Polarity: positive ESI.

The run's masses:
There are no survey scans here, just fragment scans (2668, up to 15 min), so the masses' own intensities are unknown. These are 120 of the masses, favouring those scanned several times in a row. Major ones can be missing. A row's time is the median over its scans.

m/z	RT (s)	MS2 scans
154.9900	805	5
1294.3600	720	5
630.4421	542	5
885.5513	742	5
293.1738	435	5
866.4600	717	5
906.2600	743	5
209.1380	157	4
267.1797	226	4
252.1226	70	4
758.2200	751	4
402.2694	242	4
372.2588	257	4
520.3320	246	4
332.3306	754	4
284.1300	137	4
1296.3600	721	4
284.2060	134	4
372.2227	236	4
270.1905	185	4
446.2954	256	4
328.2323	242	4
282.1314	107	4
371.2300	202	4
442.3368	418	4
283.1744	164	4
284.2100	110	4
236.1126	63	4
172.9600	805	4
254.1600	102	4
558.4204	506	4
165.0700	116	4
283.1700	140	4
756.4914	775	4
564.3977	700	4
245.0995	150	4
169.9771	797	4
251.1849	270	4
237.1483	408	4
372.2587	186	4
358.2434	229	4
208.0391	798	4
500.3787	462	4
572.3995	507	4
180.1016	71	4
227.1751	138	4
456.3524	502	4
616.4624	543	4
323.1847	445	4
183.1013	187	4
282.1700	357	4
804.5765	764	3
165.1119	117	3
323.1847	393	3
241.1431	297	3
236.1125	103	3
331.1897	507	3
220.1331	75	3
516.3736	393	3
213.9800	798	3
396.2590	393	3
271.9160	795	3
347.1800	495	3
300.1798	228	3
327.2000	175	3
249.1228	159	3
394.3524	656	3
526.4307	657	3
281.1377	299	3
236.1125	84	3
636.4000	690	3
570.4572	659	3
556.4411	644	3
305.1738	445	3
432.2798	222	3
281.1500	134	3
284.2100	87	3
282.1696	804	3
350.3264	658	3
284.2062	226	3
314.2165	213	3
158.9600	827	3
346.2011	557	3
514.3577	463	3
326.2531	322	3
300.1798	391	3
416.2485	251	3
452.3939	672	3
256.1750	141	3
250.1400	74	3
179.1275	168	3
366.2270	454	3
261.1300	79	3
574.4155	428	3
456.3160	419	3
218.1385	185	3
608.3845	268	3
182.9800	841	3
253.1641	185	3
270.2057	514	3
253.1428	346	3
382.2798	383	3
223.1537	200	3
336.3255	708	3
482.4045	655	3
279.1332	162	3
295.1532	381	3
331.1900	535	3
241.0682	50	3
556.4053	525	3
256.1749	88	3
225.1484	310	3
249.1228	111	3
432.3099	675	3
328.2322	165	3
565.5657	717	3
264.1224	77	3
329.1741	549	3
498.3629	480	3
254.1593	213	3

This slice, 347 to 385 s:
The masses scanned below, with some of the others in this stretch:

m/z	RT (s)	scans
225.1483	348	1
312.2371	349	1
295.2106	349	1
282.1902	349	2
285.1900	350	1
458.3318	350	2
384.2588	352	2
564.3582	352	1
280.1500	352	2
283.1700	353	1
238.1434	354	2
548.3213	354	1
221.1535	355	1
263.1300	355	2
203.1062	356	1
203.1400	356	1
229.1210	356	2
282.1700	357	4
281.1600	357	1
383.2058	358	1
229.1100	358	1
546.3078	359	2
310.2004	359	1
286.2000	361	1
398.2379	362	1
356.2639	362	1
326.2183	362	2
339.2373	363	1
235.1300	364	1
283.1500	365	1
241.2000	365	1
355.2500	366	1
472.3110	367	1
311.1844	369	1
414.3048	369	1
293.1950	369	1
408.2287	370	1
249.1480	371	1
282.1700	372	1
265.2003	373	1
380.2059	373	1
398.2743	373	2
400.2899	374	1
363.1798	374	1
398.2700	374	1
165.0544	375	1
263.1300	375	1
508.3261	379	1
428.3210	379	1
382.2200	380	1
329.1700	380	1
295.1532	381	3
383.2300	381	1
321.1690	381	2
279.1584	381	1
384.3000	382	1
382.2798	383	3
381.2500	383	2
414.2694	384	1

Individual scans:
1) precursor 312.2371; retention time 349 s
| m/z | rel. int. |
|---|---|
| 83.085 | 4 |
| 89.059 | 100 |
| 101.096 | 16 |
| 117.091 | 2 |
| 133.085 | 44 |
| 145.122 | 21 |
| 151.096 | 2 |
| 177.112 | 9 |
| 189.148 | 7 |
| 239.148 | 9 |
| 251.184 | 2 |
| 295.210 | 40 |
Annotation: [M+NH4]+ of C14H30O6, probably 2-[2-[2-[2-(2-butoxyethoxy)ethoxy]ethoxy]ethoxy]ethanol, CCCCOCCOCCOCCOCCOCCO. Estimated probability 0.73. Likely class: Organooxygen compounds.
Peaks:
  83.085 C6H11+
  89.059 C4H9O2+
  101.096 C6H13O+
  145.122 C8H17O2+
  239.148 C10H23O6+
  295.210 C14H31O6+
Possible structures for C14H30O6 [M+NH4]+ (probability):
  2-[2-[2-[2-(2-butoxyethoxy)ethoxy]ethoxy]ethoxy]ethanol, CCCCOCCOCCOCCOCCOCCO (0.73)
  none of these (0.27)

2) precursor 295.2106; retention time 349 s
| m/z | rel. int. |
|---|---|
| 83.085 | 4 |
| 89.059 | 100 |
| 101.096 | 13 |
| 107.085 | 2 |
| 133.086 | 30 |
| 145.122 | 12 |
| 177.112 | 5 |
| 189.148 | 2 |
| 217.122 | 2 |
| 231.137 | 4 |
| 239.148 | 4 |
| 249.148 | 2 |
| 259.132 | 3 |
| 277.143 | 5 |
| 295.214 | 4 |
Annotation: Elutes with scan 1, and the two masses fit one molecule, C14H30O6, as [M+NH4]+ there and [M+H]+ here. So this ion is probably C14H31O6+.
Peaks:
  83.085 C6H11+
  89.059 C4H9O2+
  101.096 C6H13O+
  145.122 C8H17O2+
  177.112 C8H17O4+
  295.214 C14H31O6+ precursor

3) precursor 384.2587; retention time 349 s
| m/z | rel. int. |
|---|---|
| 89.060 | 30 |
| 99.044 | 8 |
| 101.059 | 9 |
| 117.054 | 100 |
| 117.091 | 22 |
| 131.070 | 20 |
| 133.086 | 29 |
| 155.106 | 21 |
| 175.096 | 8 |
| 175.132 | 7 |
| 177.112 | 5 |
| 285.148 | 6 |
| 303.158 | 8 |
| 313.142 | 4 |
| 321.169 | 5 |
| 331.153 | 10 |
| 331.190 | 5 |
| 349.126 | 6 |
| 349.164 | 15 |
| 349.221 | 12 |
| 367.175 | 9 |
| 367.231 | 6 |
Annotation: C17H38NO8+; most likely C17H34O8 as [M+NH4]+. No structure assigned. Estimated probability 0.97. Likely class: Carboxylic acids and derivatives.
Peaks:
  89.060 C4H9O2+
  99.044 C5H7O2+
  101.059 C5H9O2+
  117.054 C5H9O3+
  117.091 C6H13O2+
  131.070 C6H11O3+
  155.106 C9H15O2+
  175.096 C8H15O4+
  175.132 C9H19O3+
  177.112 C8H17O4+
  349.221 C17H33O7+
  367.231 C17H35O8+

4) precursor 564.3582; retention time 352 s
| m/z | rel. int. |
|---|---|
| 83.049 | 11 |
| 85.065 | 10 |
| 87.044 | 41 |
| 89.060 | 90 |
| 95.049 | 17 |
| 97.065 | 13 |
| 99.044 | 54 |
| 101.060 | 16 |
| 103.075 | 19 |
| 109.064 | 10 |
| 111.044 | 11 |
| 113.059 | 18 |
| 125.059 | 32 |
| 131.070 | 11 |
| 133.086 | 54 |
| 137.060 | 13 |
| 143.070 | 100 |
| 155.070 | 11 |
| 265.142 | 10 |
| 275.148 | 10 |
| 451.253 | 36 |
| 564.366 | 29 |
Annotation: C24H54NO13+; most likely C24H50O13 as [M+NH4]+. No structure assigned. Estimated probability 0.91. Likely class: Organooxygen compounds.
Peaks:
  83.049 C5H7O+
  85.065 C5H9O+
  87.044 C4H7O2+
  89.060 C4H9O2+
  95.049 C6H7O+
  97.065 C6H9O+
  99.044 C5H7O2+
  101.060 C5H9O2+
  103.075 C5H11O2+
  109.064 C7H9O+
  111.044 C6H7O2+
  113.059 C6H9O2+
  125.059 C7H9O2+
  131.070 C6H11O3+
  137.060 C8H9O2+
  143.070 C7H11O3+
  155.070 C8H11O3+
  265.142 C15H21O4+
  275.148 C13H23O6+
  451.253 C21H39O10+
Possible structures for C24H50O13 [M+NH4]+ (probability):
  dodecaethylene glycol, OCCOCCOCCOCCOCCOCCOCCOCCOCCOCCOCCOCCO (0.20)
  none of these (0.80)

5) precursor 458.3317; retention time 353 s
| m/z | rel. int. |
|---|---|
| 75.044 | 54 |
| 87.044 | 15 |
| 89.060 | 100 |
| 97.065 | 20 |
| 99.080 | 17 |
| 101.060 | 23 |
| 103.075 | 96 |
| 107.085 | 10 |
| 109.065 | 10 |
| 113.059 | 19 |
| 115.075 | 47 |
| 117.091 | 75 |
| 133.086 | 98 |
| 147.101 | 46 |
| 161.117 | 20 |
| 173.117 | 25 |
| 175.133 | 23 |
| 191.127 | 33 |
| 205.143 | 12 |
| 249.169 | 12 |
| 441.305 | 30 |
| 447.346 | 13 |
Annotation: C21H48NO9+; most likely C21H44O9 as [M+NH4]+. No structure assigned. Estimated probability 0.95.
Peaks:
  75.044 C3H7O2+
  87.044 C4H7O2+
  89.060 C4H9O2+
  97.065 C6H9O+
  99.080 C6H11O+
  101.060 C5H9O2+
  103.075 C5H11O2+
  107.085 C8H11+
  109.065 C7H9O+
  113.059 C6H9O2+
  115.075 C6H11O2+
  117.091 C6H13O2+
  147.101 C7H15O3+
  161.117 C8H17O3+
  173.117 C9H17O3+
  175.133 C9H19O3+
  191.127 C9H19O4+
  205.143 C10H21O4+
  249.169 C12H25O5+
  441.305 C21H45O9+

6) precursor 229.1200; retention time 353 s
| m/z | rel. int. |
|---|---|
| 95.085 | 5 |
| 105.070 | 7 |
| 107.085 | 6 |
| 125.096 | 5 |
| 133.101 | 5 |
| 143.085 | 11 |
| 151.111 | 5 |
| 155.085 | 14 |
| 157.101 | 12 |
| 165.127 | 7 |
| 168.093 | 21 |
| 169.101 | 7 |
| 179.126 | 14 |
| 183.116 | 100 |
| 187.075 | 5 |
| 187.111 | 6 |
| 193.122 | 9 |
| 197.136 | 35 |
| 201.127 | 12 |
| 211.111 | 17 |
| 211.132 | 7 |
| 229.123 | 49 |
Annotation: Composition C15H17O2+; not identified further. Estimated probability 0.92.
Peaks:
  95.085 C7H11+
  105.070 C8H9+
  107.085 C8H11+
  125.096 C8H13O+
  143.085 C11H11+
  155.085 C12H11+
  157.101 C12H13+
  168.093 C13H12+•
  169.101 C13H13+
  183.116 C14H15+
  187.075 C12H11O2+
  187.111 C13H15O+
  201.127 C14H17O+
  211.111 C15H15O+
  229.123 C15H17O2+ precursor

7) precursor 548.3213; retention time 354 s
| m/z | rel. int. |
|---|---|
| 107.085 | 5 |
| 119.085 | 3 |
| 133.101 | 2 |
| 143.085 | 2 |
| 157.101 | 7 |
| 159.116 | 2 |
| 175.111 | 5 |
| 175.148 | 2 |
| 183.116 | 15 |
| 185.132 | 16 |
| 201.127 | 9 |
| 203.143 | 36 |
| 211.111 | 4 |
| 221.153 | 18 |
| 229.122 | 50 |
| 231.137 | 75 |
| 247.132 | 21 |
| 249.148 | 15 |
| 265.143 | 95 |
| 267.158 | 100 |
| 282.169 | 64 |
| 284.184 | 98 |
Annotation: Composition C30H46NO8+; not identified further. Estimated probability 0.96. Likely class: Prenol lipids.
Peaks:
  107.085 C8H11+
  157.101 C12H13+
  175.111 C12H15O+
  183.116 C14H15+
  185.132 C14H17+
  201.127 C14H17O+
  203.143 C14H19O+
  221.153 C14H21O2+
  229.122 C15H17O2+
  231.137 C15H19O2+
  247.132 C15H19O3+
  249.148 C15H21O3+
  265.143 C15H21O4+
  267.158 C15H23O4+
  282.169 C15H24NO4+
  284.184 C15H26NO4+

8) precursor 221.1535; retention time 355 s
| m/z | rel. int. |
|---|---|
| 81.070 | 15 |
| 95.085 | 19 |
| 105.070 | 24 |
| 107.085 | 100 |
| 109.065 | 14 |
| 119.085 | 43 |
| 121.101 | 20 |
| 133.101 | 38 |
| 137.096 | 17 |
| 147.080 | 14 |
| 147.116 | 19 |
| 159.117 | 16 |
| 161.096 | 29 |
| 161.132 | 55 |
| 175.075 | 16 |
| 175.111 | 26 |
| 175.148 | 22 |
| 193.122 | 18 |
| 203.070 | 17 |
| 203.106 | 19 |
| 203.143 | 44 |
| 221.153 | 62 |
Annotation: Composition C14H21O2+; not identified further. Estimated probability 1.00.
Peaks:
  81.070 C6H9+
  95.085 C7H11+
  105.070 C8H9+
  107.085 C8H11+
  109.065 C7H9O+
  119.085 C9H11+
  137.096 C9H13O+
  147.080 C10H11O+
  147.116 C11H15+
  159.117 C12H15+
  161.096 C11H13O+
  161.132 C12H17+
  175.111 C12H15O+
  175.148 C13H19+
  193.122 C12H17O2+
  203.143 C14H19O+
  221.153 C14H21O2+ precursor

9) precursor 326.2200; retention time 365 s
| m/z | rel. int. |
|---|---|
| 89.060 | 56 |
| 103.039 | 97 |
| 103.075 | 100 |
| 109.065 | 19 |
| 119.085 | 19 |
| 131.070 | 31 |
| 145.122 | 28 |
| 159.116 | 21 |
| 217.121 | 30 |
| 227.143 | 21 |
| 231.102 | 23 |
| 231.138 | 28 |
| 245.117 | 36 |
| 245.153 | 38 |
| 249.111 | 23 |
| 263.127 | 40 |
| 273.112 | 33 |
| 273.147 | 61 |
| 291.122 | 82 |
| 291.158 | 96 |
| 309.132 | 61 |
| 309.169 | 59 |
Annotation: Fragments with one fitting formula: 159.116 C12H15+, 145.122 C8H17O2+, 119.085 C9H11+, 109.065 C7H9O+, 103.075 C5H11O2+, 103.039 C4H7O3+, 89.060 C4H9O2+. No formula scored well. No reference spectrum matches.

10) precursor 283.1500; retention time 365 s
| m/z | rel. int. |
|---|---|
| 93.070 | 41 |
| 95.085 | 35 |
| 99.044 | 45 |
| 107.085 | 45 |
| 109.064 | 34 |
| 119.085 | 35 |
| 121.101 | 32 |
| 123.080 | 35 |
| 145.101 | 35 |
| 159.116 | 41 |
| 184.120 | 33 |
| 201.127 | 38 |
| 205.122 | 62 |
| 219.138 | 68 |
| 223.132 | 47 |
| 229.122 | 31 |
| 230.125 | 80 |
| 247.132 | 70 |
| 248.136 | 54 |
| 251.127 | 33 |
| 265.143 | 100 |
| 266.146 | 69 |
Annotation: Fragments with one fitting formula: 159.116 C12H15+, 119.085 C9H11+, 107.085 C8H11+, 99.044 C5H7O2+, 95.085 C7H11+, 93.070 C7H9+. No formula scored well. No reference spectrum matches.

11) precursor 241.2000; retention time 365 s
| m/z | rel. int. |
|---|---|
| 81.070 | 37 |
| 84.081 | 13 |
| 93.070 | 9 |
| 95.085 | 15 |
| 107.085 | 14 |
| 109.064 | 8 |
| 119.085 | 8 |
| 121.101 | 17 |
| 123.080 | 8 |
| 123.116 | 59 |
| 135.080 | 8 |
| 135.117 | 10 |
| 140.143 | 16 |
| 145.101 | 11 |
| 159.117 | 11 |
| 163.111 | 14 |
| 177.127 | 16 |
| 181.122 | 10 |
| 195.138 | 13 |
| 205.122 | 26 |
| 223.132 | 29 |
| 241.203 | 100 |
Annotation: Fragments with one fitting formula: 140.143 C9H18N+, 123.116 C9H15+, 95.085 C7H11+, 81.070 C6H9+. No formula scored well. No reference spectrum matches.

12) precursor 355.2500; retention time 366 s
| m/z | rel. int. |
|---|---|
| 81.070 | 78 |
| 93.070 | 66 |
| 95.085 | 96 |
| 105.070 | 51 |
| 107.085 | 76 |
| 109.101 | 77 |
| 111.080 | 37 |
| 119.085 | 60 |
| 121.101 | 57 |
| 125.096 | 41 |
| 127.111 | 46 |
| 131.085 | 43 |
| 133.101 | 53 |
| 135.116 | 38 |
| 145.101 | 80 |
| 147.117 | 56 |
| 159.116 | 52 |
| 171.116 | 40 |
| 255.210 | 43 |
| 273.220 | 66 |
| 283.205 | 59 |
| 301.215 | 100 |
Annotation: Fragments with one fitting formula: 147.117 C11H15+, 135.116 C10H15+, 131.085 C10H11+, 127.111 C8H15O+, 125.096 C8H13O+, 119.085 C9H11+, 111.080 C7H11O+, 109.101 C8H13+, 107.085 C8H11+, 105.070 C8H9+, 95.085 C7H11+, 93.070 C7H9+, 81.070 C6H9+. Candidate ion formulas, none certain: C19H36N2O2P+ 0.47. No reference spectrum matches.

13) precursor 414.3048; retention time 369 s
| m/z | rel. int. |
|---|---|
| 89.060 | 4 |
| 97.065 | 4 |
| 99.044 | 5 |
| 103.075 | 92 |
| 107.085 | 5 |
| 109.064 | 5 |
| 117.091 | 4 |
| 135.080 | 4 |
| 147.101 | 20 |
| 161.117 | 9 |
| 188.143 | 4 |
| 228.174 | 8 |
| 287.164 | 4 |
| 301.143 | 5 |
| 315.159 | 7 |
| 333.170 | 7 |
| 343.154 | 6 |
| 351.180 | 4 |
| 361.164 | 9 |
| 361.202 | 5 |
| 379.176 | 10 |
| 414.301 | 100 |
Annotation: Fragments with one fitting formula: 161.117 C8H17O3+, 147.101 C7H15O3+, 109.064 C7H9O+, 103.075 C5H11O2+, 99.044 C5H7O2+. No formula scored well. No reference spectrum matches.

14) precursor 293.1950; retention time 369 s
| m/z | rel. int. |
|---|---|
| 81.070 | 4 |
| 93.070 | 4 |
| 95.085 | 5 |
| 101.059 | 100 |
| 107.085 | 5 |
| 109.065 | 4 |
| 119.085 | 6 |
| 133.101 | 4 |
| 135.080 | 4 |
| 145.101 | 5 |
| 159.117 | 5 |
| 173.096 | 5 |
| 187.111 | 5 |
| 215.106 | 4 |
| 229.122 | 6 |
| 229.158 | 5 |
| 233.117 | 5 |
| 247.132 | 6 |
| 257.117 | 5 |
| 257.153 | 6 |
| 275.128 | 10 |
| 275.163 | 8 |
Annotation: C14H29O6+; most likely C14H28O6 as [M+H]+. No structure assigned. Estimated probability 0.90.
Peaks:
  81.070 C6H9+
  95.085 C7H11+
  101.059 C5H9O2+
  107.085 C8H11+
  109.065 C7H9O+
  119.085 C9H11+
  159.117 C12H15+

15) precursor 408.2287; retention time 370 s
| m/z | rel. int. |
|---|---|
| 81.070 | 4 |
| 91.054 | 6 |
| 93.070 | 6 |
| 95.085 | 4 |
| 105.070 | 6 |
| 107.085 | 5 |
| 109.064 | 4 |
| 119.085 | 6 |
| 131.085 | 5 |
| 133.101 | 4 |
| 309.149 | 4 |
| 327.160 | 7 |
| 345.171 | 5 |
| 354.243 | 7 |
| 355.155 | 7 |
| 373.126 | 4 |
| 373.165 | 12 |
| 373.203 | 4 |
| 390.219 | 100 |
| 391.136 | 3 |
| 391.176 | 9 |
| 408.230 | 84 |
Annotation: Fragments with one fitting formula: 119.085 C9H11+, 105.070 C8H9+, 93.070 C7H9+, 91.054 C7H7+. Candidate ion formulas, none certain: C22H35NO4P+ 0.20. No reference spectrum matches.

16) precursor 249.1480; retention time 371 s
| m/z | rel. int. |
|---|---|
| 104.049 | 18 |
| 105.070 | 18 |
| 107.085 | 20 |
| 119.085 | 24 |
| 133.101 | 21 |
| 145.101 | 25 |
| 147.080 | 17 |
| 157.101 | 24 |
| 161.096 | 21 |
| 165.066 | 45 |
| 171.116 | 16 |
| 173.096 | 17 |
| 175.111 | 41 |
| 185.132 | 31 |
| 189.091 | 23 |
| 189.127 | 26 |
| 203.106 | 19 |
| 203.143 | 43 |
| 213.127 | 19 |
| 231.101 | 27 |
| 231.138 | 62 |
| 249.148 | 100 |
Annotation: C15H21O3+; most likely C15H20O3 as [M+H]+. No structure assigned. Estimated probability 0.81. Likely class: Prenol lipids.
Peaks:
  105.070 C8H9+
  107.085 C8H11+
  119.085 C9H11+
  147.080 C10H11O+
  157.101 C12H13+
  161.096 C11H13O+
  171.116 C13H15+
  173.096 C12H13O+
  175.111 C12H15O+
  185.132 C14H17+
  189.091 C12H13O2+
  189.127 C13H17O+
  203.106 C13H15O2+
  203.143 C14H19O+
  213.127 C15H17O+
  231.138 C15H19O2+
  249.148 C15H21O3+ precursor

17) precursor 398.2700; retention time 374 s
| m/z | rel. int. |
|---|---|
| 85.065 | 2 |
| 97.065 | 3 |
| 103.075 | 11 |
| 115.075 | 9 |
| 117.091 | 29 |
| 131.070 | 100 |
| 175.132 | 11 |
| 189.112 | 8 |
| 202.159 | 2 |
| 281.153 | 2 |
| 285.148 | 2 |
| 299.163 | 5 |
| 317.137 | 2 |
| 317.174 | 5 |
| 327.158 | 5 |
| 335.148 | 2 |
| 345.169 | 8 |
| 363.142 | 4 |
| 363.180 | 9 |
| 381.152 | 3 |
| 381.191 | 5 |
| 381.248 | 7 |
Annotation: Tentative composition C25H36NO3+. May be an in-source fragment. Estimated probability 0.52.
Peaks:
  103.075 C5H11O2+
  115.075 C6H11O2+
  117.091 C6H13O2+
  131.070 C6H11O3+
  175.132 C9H19O3+
  299.163 C19H23O3+

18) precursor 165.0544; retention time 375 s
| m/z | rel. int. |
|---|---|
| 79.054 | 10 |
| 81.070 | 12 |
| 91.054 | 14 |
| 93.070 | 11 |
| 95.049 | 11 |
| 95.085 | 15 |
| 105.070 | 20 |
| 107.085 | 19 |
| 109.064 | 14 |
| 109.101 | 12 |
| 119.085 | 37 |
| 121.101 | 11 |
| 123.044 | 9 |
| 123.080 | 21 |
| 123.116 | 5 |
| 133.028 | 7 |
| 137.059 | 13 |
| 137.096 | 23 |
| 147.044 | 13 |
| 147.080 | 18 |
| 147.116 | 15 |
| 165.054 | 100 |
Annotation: Composition C9H9O3+; not identified further.

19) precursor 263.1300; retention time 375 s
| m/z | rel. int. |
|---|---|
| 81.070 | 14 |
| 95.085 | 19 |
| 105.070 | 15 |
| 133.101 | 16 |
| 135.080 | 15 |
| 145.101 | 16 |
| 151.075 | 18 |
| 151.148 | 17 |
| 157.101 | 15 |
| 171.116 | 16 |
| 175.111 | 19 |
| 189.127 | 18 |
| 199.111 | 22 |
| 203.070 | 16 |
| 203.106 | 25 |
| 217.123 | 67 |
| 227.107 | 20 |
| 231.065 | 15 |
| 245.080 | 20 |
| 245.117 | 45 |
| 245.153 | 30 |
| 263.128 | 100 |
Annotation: Tentative composition C15H19O4+. Estimated probability 0.80.
Peaks:
  81.070 C6H9+
  95.085 C7H11+
  105.070 C8H9+
  135.080 C9H11O+
  151.075 C9H11O2+
  157.101 C12H13+
  171.116 C13H15+
  175.111 C12H15O+
  189.127 C13H17O+
  199.111 C14H15O+
  203.070 C12H11O3+
  203.106 C13H15O2+
  217.123 C14H17O2+
  227.107 C15H15O2+
  245.117 C15H17O3+
  263.128 C15H19O4+ precursor

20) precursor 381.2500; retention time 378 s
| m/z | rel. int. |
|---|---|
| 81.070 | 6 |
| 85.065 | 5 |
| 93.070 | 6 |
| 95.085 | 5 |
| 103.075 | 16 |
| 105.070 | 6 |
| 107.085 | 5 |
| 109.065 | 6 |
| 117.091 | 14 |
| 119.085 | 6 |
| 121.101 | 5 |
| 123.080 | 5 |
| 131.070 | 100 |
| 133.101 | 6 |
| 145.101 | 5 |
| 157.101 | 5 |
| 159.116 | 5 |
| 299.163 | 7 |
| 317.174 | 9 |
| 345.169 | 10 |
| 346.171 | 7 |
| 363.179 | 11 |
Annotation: Fragments with one fitting formula: 159.116 C12H15+, 157.101 C12H13+, 131.070 C6H11O3+, 123.080 C8H11O+, 119.085 C9H11+, 117.091 C6H13O2+, 109.065 C7H9O+, 107.085 C8H11+, 105.070 C8H9+, 103.075 C5H11O2+, 95.085 C7H11+, 93.070 C7H9+, 85.065 C5H9O+, 81.070 C6H9+. No formula scored well. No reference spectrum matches.

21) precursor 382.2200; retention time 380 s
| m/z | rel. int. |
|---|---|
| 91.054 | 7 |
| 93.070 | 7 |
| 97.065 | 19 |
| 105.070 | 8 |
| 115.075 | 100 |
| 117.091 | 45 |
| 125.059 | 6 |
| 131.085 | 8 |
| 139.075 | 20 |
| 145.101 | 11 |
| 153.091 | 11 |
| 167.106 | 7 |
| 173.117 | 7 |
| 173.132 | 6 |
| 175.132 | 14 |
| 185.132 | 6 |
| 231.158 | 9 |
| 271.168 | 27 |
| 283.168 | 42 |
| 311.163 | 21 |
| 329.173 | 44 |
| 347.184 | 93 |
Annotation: Fragments with one fitting formula: 173.132 C13H17+, 173.117 C9H17O3+, 131.085 C10H11+, 125.059 C7H9O2+, 117.091 C6H13O2+, 115.075 C6H11O2+, 105.070 C8H9+, 97.065 C6H9O+, 93.070 C7H9+, 91.054 C7H7+. No formula scored well. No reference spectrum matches.

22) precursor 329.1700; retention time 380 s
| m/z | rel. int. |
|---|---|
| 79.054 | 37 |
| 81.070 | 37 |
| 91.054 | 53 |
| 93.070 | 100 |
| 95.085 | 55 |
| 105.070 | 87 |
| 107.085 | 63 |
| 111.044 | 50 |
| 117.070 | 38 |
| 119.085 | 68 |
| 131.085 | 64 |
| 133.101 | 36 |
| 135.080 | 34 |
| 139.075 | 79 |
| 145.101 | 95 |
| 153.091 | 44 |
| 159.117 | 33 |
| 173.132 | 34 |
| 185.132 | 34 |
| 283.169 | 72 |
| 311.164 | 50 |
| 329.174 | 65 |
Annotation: Fragments with one fitting formula: 173.132 C13H17+, 159.117 C12H15+, 135.080 C9H11O+, 131.085 C10H11+, 119.085 C9H11+, 117.070 C9H9+, 111.044 C6H7O2+, 107.085 C8H11+, 105.070 C8H9+, 95.085 C7H11+, 93.070 C7H9+, 91.054 C7H7+, 81.070 C6H9+, 79.054 C6H7+. Candidate ion formulas, none certain: C15H25N2O6+ 0.44. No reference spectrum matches.

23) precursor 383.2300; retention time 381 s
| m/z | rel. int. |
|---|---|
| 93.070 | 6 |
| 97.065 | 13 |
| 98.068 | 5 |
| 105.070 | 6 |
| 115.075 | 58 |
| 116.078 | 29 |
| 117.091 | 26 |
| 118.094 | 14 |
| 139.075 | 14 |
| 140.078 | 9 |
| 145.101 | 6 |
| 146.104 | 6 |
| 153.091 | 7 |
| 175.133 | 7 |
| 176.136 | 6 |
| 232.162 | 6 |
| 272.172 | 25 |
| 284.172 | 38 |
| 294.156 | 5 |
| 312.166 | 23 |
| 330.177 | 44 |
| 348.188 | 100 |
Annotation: Fragments with one fitting formula: 117.091 C6H13O2+, 115.075 C6H11O2+, 105.070 C8H9+, 97.065 C6H9O+, 93.070 C7H9+. No formula scored well. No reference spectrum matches.

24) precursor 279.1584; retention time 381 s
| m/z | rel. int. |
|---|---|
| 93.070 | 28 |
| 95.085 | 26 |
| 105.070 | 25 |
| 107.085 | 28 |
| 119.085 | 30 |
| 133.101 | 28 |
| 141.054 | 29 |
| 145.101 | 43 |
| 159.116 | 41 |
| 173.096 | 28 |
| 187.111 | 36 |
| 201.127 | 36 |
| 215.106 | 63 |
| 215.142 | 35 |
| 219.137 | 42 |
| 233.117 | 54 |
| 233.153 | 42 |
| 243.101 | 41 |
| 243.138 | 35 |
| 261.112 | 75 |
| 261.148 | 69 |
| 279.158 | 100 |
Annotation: Composition C16H23O4+; not identified further. Estimated probability 1.00.
Peaks:
  93.070 C7H9+
  95.085 C7H11+
  105.070 C8H9+
  107.085 C8H11+
  119.085 C9H11+
  141.054 C7H9O3+
  159.116 C12H15+
  173.096 C12H13O+
  187.111 C13H15O+
  201.127 C14H17O+
  215.106 C14H15O2+
  215.142 C15H19O+
  219.137 C14H19O2+
  233.117 C14H17O3+
  233.153 C15H21O2+
  243.138 C16H19O2+
  261.148 C16H21O3+
  279.158 C16H23O4+ precursor

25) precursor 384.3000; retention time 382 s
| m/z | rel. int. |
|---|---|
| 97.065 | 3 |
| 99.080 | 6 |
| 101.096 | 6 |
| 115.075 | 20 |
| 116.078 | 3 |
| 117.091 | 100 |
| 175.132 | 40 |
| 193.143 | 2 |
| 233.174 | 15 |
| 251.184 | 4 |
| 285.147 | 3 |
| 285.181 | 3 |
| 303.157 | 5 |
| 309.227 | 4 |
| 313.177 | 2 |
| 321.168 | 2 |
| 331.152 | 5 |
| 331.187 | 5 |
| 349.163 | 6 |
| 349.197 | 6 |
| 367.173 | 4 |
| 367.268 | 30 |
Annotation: Fragments with one fitting formula: 117.091 C6H13O2+, 115.075 C6H11O2+, 101.096 C6H13O+, 99.080 C6H11O+. No formula scored well. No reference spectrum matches.

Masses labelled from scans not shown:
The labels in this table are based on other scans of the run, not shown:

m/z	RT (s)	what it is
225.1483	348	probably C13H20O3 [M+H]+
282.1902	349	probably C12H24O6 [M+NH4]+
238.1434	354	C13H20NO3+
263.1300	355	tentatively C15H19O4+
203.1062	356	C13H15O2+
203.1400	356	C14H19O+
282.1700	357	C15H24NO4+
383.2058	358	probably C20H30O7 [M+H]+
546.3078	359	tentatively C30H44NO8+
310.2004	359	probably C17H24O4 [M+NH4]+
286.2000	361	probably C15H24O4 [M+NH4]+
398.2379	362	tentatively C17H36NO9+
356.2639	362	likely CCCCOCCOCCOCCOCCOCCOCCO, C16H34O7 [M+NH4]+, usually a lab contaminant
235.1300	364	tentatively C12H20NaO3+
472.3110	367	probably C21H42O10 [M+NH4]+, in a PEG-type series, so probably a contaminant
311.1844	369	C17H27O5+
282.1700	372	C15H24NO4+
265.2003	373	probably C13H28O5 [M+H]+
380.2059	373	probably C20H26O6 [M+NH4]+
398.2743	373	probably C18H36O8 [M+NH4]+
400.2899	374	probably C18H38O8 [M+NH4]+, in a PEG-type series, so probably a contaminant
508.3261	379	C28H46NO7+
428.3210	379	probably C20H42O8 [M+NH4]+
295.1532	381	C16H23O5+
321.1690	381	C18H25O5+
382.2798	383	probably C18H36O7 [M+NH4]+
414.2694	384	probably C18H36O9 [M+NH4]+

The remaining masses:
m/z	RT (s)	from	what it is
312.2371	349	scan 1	likely 2-[2-[2-[2-(2-butoxyethoxy)ethoxy]ethoxy]ethoxy]ethanol, C14H30O6 [M+NH4]+, usually a lab contaminant
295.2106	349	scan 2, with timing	probably [M+H]+ of the molecule that gives 312.2371 (C14H30O6), usually a lab contaminant
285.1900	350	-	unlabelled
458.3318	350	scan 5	probably C21H44O9 [M+NH4]+, in a PEG-type series, so probably a contaminant
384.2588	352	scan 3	probably C17H34O8 [M+NH4]+, in a PEG-type series, so probably a contaminant
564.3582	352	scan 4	probably C24H50O13 [M+NH4]+
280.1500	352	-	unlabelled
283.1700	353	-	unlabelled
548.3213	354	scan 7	C30H46NO8+
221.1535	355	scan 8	C14H21O2+
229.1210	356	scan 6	C15H17O2+
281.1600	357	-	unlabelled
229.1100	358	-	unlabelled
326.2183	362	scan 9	unlabelled
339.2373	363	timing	probably [M+H]+ of the molecule that gives 356.2639 (likely CCCCOCCOCCOCCOCCOCCOCCO), usually a lab contaminant
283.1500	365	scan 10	unlabelled
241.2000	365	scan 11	unlabelled
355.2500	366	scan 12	unlabelled
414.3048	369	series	likely a PEG-type polymer or detergent, one of a series 44.026 Da apart in neutral mass
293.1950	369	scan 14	probably C14H28O6 [M+H]+
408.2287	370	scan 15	unlabelled
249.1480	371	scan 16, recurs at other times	probably C15H20O3 [M+H]+ (perhaps background, or a peak's tail)
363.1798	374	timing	probably [M+H]+ of the molecule that gives 380.2059 (C20H26O6)
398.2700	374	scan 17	tentatively C25H36NO3+
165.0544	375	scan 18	probably C9H9O3+
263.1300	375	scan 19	tentatively C15H19O4+
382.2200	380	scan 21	unlabelled
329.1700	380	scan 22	unlabelled
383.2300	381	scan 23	unlabelled
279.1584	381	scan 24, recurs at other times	C16H23O4+ (perhaps background, or a peak's tail)
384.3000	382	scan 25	unlabelled
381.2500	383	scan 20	unlabelled

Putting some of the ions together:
- At 349 s, 2 masses probably come from one molecule, likely 2-[2-[2-[2-(2-butoxyethoxy)ethoxy]ethoxy]ethoxy]ethanol (C14H30O6), usually a lab contaminant: 312.2371 [M+NH4]+ and 295.2106 [M+H]+.
- At 362 s, 2 masses probably come from one molecule, likely CCCCOCCOCCOCCOCCOCCOCCO (C16H34O7), usually a lab contaminant: 356.2639 [M+NH4]+ and 339.2373 [M+H]+.
- At 373 s, 2 masses probably come from one molecule, C20H26O6: 380.2059 [M+NH4]+ and 363.1798 [M+H]+.